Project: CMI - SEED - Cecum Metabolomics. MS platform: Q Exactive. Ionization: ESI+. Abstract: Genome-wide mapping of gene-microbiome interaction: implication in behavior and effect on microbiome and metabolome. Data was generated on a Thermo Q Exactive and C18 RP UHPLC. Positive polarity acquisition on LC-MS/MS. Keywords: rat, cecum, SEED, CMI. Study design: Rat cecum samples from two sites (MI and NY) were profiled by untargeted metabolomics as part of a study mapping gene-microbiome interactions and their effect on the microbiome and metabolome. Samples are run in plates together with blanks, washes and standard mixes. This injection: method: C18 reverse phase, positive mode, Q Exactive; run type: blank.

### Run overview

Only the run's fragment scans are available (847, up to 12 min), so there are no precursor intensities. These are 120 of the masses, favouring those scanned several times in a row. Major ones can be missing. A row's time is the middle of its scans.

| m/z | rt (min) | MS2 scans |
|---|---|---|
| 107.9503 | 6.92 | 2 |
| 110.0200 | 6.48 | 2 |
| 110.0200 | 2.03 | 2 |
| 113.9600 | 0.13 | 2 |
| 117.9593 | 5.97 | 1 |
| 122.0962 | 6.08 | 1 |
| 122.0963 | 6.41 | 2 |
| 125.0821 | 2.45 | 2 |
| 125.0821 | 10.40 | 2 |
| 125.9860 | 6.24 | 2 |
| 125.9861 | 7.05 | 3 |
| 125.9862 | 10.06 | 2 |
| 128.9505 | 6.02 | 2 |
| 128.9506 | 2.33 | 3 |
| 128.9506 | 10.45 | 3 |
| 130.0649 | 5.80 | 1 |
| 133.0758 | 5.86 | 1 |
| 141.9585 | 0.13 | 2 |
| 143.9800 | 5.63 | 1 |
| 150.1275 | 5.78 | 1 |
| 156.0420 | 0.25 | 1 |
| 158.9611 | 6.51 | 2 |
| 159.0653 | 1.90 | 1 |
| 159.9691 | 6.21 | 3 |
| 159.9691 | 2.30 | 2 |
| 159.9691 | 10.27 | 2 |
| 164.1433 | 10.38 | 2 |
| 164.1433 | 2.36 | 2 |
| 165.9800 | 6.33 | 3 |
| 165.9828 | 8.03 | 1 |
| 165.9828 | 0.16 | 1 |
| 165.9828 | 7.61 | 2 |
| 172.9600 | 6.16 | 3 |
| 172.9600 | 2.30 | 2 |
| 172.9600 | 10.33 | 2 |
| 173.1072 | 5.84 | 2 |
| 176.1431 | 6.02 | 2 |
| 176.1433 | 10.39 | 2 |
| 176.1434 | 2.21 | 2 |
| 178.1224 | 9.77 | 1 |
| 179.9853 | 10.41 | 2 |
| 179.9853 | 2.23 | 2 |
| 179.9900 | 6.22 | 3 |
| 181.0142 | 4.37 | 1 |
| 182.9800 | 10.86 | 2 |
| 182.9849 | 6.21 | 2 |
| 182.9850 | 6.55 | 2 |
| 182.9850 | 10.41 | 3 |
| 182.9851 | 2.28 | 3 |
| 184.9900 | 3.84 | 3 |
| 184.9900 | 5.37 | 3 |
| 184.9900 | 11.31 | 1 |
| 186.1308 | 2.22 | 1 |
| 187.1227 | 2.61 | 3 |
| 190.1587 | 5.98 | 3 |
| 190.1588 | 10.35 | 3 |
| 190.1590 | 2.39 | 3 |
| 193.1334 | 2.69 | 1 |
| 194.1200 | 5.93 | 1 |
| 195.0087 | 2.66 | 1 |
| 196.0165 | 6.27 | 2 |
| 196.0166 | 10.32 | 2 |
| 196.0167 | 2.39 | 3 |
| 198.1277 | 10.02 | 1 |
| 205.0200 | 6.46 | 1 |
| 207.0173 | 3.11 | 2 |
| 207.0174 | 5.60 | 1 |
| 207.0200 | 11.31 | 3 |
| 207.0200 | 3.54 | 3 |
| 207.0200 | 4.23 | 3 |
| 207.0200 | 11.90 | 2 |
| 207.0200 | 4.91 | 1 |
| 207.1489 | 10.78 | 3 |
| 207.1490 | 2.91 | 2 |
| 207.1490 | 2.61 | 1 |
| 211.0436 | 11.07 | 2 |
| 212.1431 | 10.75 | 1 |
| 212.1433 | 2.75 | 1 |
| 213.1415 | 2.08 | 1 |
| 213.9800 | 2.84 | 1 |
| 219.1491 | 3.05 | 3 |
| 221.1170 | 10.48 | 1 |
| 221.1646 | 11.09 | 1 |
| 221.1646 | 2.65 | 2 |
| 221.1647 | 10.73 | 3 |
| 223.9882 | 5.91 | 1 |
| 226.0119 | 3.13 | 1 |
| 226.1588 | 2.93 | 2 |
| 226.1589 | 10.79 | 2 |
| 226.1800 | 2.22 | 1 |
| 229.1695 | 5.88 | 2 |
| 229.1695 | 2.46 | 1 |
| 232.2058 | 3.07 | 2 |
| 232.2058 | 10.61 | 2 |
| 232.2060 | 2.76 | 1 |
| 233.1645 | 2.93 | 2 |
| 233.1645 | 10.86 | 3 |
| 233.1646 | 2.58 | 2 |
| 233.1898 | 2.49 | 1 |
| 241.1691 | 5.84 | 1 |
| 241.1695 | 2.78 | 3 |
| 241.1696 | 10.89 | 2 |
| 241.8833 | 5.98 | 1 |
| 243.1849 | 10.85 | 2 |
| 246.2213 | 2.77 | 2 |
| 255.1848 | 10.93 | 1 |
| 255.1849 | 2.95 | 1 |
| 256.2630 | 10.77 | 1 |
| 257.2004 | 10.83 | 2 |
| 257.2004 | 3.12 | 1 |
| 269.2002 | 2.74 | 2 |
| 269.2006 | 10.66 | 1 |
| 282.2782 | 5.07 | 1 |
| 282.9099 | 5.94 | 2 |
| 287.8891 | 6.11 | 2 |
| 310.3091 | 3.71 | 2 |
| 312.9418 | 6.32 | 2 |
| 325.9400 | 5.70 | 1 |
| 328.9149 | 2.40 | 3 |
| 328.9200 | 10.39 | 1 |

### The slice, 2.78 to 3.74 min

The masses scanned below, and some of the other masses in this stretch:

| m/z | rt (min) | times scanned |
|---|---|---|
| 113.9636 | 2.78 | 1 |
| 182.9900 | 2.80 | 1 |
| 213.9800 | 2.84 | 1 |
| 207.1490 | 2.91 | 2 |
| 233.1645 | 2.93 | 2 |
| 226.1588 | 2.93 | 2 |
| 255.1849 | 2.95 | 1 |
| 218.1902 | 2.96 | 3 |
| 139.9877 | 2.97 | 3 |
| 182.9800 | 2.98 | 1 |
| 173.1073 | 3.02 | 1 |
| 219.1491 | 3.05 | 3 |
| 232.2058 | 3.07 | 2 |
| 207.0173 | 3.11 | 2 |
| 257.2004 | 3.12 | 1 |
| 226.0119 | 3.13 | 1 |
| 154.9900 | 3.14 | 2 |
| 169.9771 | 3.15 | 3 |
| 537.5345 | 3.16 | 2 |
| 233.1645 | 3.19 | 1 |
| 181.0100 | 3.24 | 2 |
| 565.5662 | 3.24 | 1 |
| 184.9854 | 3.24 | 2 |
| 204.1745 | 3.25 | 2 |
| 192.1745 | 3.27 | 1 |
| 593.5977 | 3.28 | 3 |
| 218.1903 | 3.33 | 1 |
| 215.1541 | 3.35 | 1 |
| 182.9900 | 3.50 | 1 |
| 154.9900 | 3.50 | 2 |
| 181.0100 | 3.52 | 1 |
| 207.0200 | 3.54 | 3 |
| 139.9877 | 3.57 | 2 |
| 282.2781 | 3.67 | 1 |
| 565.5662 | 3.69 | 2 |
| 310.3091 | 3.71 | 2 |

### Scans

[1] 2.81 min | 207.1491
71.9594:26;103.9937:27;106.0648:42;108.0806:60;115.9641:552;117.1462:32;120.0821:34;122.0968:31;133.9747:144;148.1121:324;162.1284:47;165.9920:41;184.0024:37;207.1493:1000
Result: Tentative composition C12H19N2O+.

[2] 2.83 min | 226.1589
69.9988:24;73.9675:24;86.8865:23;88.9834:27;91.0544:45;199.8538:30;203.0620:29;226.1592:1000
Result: Tentative composition C16H20N+.

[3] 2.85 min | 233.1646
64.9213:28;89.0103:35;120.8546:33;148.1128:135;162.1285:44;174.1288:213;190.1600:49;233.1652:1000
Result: Ion formula C14H21N2O+; adduct and structure open. A better scan would help confirm this.

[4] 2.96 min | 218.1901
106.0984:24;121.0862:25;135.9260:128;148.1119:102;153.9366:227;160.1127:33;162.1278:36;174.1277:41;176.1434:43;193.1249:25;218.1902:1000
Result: Tentative composition C15H24N+.

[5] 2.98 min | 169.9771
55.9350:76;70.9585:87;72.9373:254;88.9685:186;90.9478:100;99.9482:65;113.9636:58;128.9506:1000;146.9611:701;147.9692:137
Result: Likely inorganic or metal-containing ion. (p = 0.80)

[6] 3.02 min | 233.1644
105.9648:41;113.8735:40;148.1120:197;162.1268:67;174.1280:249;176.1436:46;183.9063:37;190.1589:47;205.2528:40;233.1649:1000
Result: Ion C14H21N2O+, likely [M+H]+ of C14H20N2O; structure open. (p = 0.79).
Peaks: 148.1120 C10H14N+ (C4H7NO lost); 162.1268 C11H16N+ (C3H5NO lost); 174.1280 C12H16N+ (C2H5NO lost); 176.1436 C12H18N+ (C2H3NO lost); 190.1589 C13H20N+ (HNCO lost); 233.1649 C14H21N2O+ (precursor)

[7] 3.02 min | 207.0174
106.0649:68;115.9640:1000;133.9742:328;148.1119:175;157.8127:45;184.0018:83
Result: Likely inorganic or metal-containing ion. (p = 0.80)

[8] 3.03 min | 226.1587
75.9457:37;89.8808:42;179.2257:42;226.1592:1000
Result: Tentative composition C16H20N+. A better scan would help confirm this.

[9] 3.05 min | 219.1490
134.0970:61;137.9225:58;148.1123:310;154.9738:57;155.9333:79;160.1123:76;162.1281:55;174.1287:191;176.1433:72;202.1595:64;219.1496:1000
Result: Ion C13H19N2O+, likely [M+H]+ of C13H18N2O; structure open. (p = 0.84).
Peaks: 134.0970 C9H12N+ (C4H7NO lost); 148.1123 C10H14N+ (C3H5NO lost); 160.1123 C11H14N+ (C2H5NO lost); 162.1281 C11H16N+ (C2H3NO lost); 176.1433 C12H18N+ (HNCO lost); 219.1496 C13H19N2O+ (precursor)

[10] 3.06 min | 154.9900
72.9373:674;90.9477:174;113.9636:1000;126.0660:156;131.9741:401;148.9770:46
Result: Likely inorganic or metal-containing ion. (p = 0.80)

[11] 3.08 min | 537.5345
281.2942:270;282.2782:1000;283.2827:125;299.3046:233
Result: Ion C34H69N2O2+, likely [M+H]+ of C34H68N2O2; structure open. (p = 1.00).
Peaks: 281.2942 C18H37N2+; 282.2782 C18H36NO+; 299.3046 C18H39N2O+
Chance of each structure for C34H68N2O2 [M+H]+: N-[2-(hexadecanoylamino)ethyl]hexadecanamide, CCCCCCCCCCCCCCCC(=O)NCCNC(=O)CCCCCCCCCCCCCCC (0.58); other (0.42)

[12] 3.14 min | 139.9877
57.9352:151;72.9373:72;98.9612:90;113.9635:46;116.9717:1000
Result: Likely inorganic or metal-containing ion. (p = 0.80)

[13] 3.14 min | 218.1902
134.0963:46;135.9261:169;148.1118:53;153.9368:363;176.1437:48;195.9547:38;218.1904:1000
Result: Tentative composition C15H24N+. A better scan would help confirm this.

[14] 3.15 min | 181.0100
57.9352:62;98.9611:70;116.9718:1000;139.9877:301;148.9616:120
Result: Likely inorganic or metal-containing ion. (p = 0.80)

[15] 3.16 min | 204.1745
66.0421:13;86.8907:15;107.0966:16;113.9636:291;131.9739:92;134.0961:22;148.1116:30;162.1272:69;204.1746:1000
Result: Tentative composition C14H22N+. This spectrum alone may not be enough to confirm it.

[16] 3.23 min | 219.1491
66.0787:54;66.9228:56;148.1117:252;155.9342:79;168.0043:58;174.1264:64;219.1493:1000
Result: Ion formula C13H19N2O+; adduct and structure open. A better scan would help confirm this.

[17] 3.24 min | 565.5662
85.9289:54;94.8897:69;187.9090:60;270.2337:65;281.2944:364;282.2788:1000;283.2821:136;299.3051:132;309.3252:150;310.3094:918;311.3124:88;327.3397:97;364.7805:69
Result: Ion C36H73N2O2+, likely [M+H]+ of C36H72N2O2; structure open. (p = 0.99).
Peaks: 281.2944 C18H37N2+; 282.2788 C18H36NO+; 299.3051 C18H39N2O+; 309.3252 C20H41N2+; 310.3094 C20H40NO+
Chance of each structure for C36H72N2O2 [M+H]+: N-[2-(hexadecanoylamino)ethyl]octadecanamide, CCCCCCCCCCCCCCCCCC(=O)NCCNC(=O)CCCCCCCCCCCCCCC (0.56); other (0.44)

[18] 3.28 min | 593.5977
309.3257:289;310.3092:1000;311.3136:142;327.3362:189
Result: [M+H]+ of C38H76N2O2; a weak lead is CCCCCCCCCCCCCCCCCC(=O)NCCNC(=O)CCCCCCCCCCCCCCCCC or something close to it. (p = 0.52).
Peaks: 309.3257 C20H41N2+; 310.3092 C20H40NO+; 327.3362 C20H43N2O+
Chance of each structure for C38H76N2O2 [M+H]+: CCCCCCCCCCCCCCCCCC(=O)NCCNC(=O)CCCCCCCCCCCCCCCCC (0.44); other (0.56)

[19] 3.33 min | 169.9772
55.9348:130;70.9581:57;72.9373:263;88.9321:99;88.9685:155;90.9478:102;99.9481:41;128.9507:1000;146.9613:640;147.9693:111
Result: Likely inorganic or metal-containing ion. (p = 0.80)

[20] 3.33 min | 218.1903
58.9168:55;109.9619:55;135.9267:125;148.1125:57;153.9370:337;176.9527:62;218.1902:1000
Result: Tentative composition C15H24N+. A better scan would help confirm this.

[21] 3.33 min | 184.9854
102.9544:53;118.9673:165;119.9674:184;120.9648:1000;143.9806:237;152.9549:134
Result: Likely inorganic or metal-containing ion. (p = 0.80)

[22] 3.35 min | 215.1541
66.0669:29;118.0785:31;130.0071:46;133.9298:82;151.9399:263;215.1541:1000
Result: Tentative composition C14H19N2+.

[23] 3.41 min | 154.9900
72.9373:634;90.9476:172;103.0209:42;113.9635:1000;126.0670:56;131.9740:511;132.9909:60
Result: Likely inorganic or metal-containing ion. (p = 0.80)

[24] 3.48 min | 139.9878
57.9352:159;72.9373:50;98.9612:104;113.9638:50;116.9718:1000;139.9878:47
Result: Likely inorganic or metal-containing ion. (p = 0.80)

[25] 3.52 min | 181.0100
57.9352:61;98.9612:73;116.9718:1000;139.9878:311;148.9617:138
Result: Likely inorganic or metal-containing ion. (p = 0.80)

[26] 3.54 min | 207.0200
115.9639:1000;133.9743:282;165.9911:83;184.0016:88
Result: Likely inorganic or metal-containing ion. A better scan would help confirm this. (p = 0.78)

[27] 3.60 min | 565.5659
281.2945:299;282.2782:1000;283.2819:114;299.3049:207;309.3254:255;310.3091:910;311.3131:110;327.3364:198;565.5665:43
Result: Ion C36H73N2O2+, likely [M+H]+ of C36H72N2O2; structure open. (p = 0.99). Likely class: Fatty Acyls.
Peaks: 281.2945 C18H37N2+; 282.2782 C18H36NO+; 299.3049 C18H39N2O+; 309.3254 C20H41N2+; 310.3091 C20H40NO+; 327.3364 C20H43N2O+; 565.5665 C36H73N2O2+ (precursor)
Chance of each structure for C36H72N2O2 [M+H]+: N-[2-(hexadecanoylamino)ethyl]octadecanamide, CCCCCCCCCCCCCCCCCC(=O)NCCNC(=O)CCCCCCCCCCCCCCC (0.57); other (0.43)

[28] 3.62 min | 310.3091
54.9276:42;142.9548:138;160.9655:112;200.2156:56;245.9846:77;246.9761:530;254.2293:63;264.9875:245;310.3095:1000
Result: Ion formula C20H40NO+; adduct and structure open. Possibly formed in the source. Much of the strong signal is not assigned to this ion.

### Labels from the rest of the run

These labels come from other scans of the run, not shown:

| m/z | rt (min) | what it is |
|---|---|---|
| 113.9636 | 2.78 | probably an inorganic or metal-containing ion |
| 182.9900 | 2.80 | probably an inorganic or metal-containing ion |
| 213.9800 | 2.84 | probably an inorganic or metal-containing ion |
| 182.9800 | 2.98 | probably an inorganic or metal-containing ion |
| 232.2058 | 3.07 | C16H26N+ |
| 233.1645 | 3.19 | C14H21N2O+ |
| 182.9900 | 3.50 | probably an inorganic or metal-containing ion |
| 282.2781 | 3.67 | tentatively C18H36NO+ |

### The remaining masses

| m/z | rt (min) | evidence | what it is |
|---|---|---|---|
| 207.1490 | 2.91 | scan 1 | tentatively C12H19N2O+ |
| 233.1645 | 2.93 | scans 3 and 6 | probably C14H20N2O [M+H]+ |
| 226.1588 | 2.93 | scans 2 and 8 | tentatively C16H20N+ |
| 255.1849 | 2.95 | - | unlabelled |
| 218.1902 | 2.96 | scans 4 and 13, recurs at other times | tentatively C15H24N+ (perhaps background, or a peak's tail) |
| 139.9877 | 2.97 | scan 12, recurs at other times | probably an inorganic or metal-containing ion (perhaps background, or a peak's tail) |
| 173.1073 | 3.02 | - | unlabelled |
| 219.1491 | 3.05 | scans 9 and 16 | probably C13H18N2O [M+H]+ |
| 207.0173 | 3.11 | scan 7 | probably an inorganic or metal-containing ion |
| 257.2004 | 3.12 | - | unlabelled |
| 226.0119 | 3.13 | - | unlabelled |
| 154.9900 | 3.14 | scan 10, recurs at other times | probably an inorganic or metal-containing ion (perhaps background, or a peak's tail) |
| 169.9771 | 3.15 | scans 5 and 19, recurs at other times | probably an inorganic or metal-containing ion (perhaps background, or a peak's tail) |
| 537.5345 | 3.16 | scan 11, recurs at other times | probably C34H68N2O2 [M+H]+ (perhaps background, or a peak's tail) |
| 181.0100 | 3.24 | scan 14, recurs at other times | probably an inorganic or metal-containing ion (perhaps background, or a peak's tail) |
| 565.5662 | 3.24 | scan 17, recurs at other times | probably C36H72N2O2 [M+H]+ (perhaps background, or a peak's tail) |
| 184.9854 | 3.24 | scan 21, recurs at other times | probably an inorganic or metal-containing ion (perhaps background, or a peak's tail) |
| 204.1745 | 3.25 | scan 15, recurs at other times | tentatively C14H22N+ (perhaps background, or a peak's tail) |
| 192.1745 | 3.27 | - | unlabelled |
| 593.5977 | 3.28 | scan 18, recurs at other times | tentatively CCCCCCCCCCCCCCCCCC(=O)NCCNC(=O)CCCCCCCCCCCCCCCCC or an isomer, C38H76N2O2 [M+H]+, usually a lab contaminant (perhaps background, or a peak's tail) |
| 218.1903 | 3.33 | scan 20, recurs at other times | tentatively C15H24N+ (perhaps background, or a peak's tail) |
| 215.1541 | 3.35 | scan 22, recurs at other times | tentatively C14H19N2+ (perhaps background, or a peak's tail) |
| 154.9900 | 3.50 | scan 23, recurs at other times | probably an inorganic or metal-containing ion (perhaps background, or a peak's tail) |
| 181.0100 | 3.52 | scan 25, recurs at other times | probably an inorganic or metal-containing ion (perhaps background, or a peak's tail) |
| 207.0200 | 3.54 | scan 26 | probably an inorganic or metal-containing ion |
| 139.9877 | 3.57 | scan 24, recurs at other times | probably an inorganic or metal-containing ion (perhaps background, or a peak's tail) |
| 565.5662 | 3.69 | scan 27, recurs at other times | probably C36H72N2O2 [M+H]+ (perhaps background, or a peak's tail) |
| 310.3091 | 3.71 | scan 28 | probably C20H40NO+ (the spectrum may be mixed) |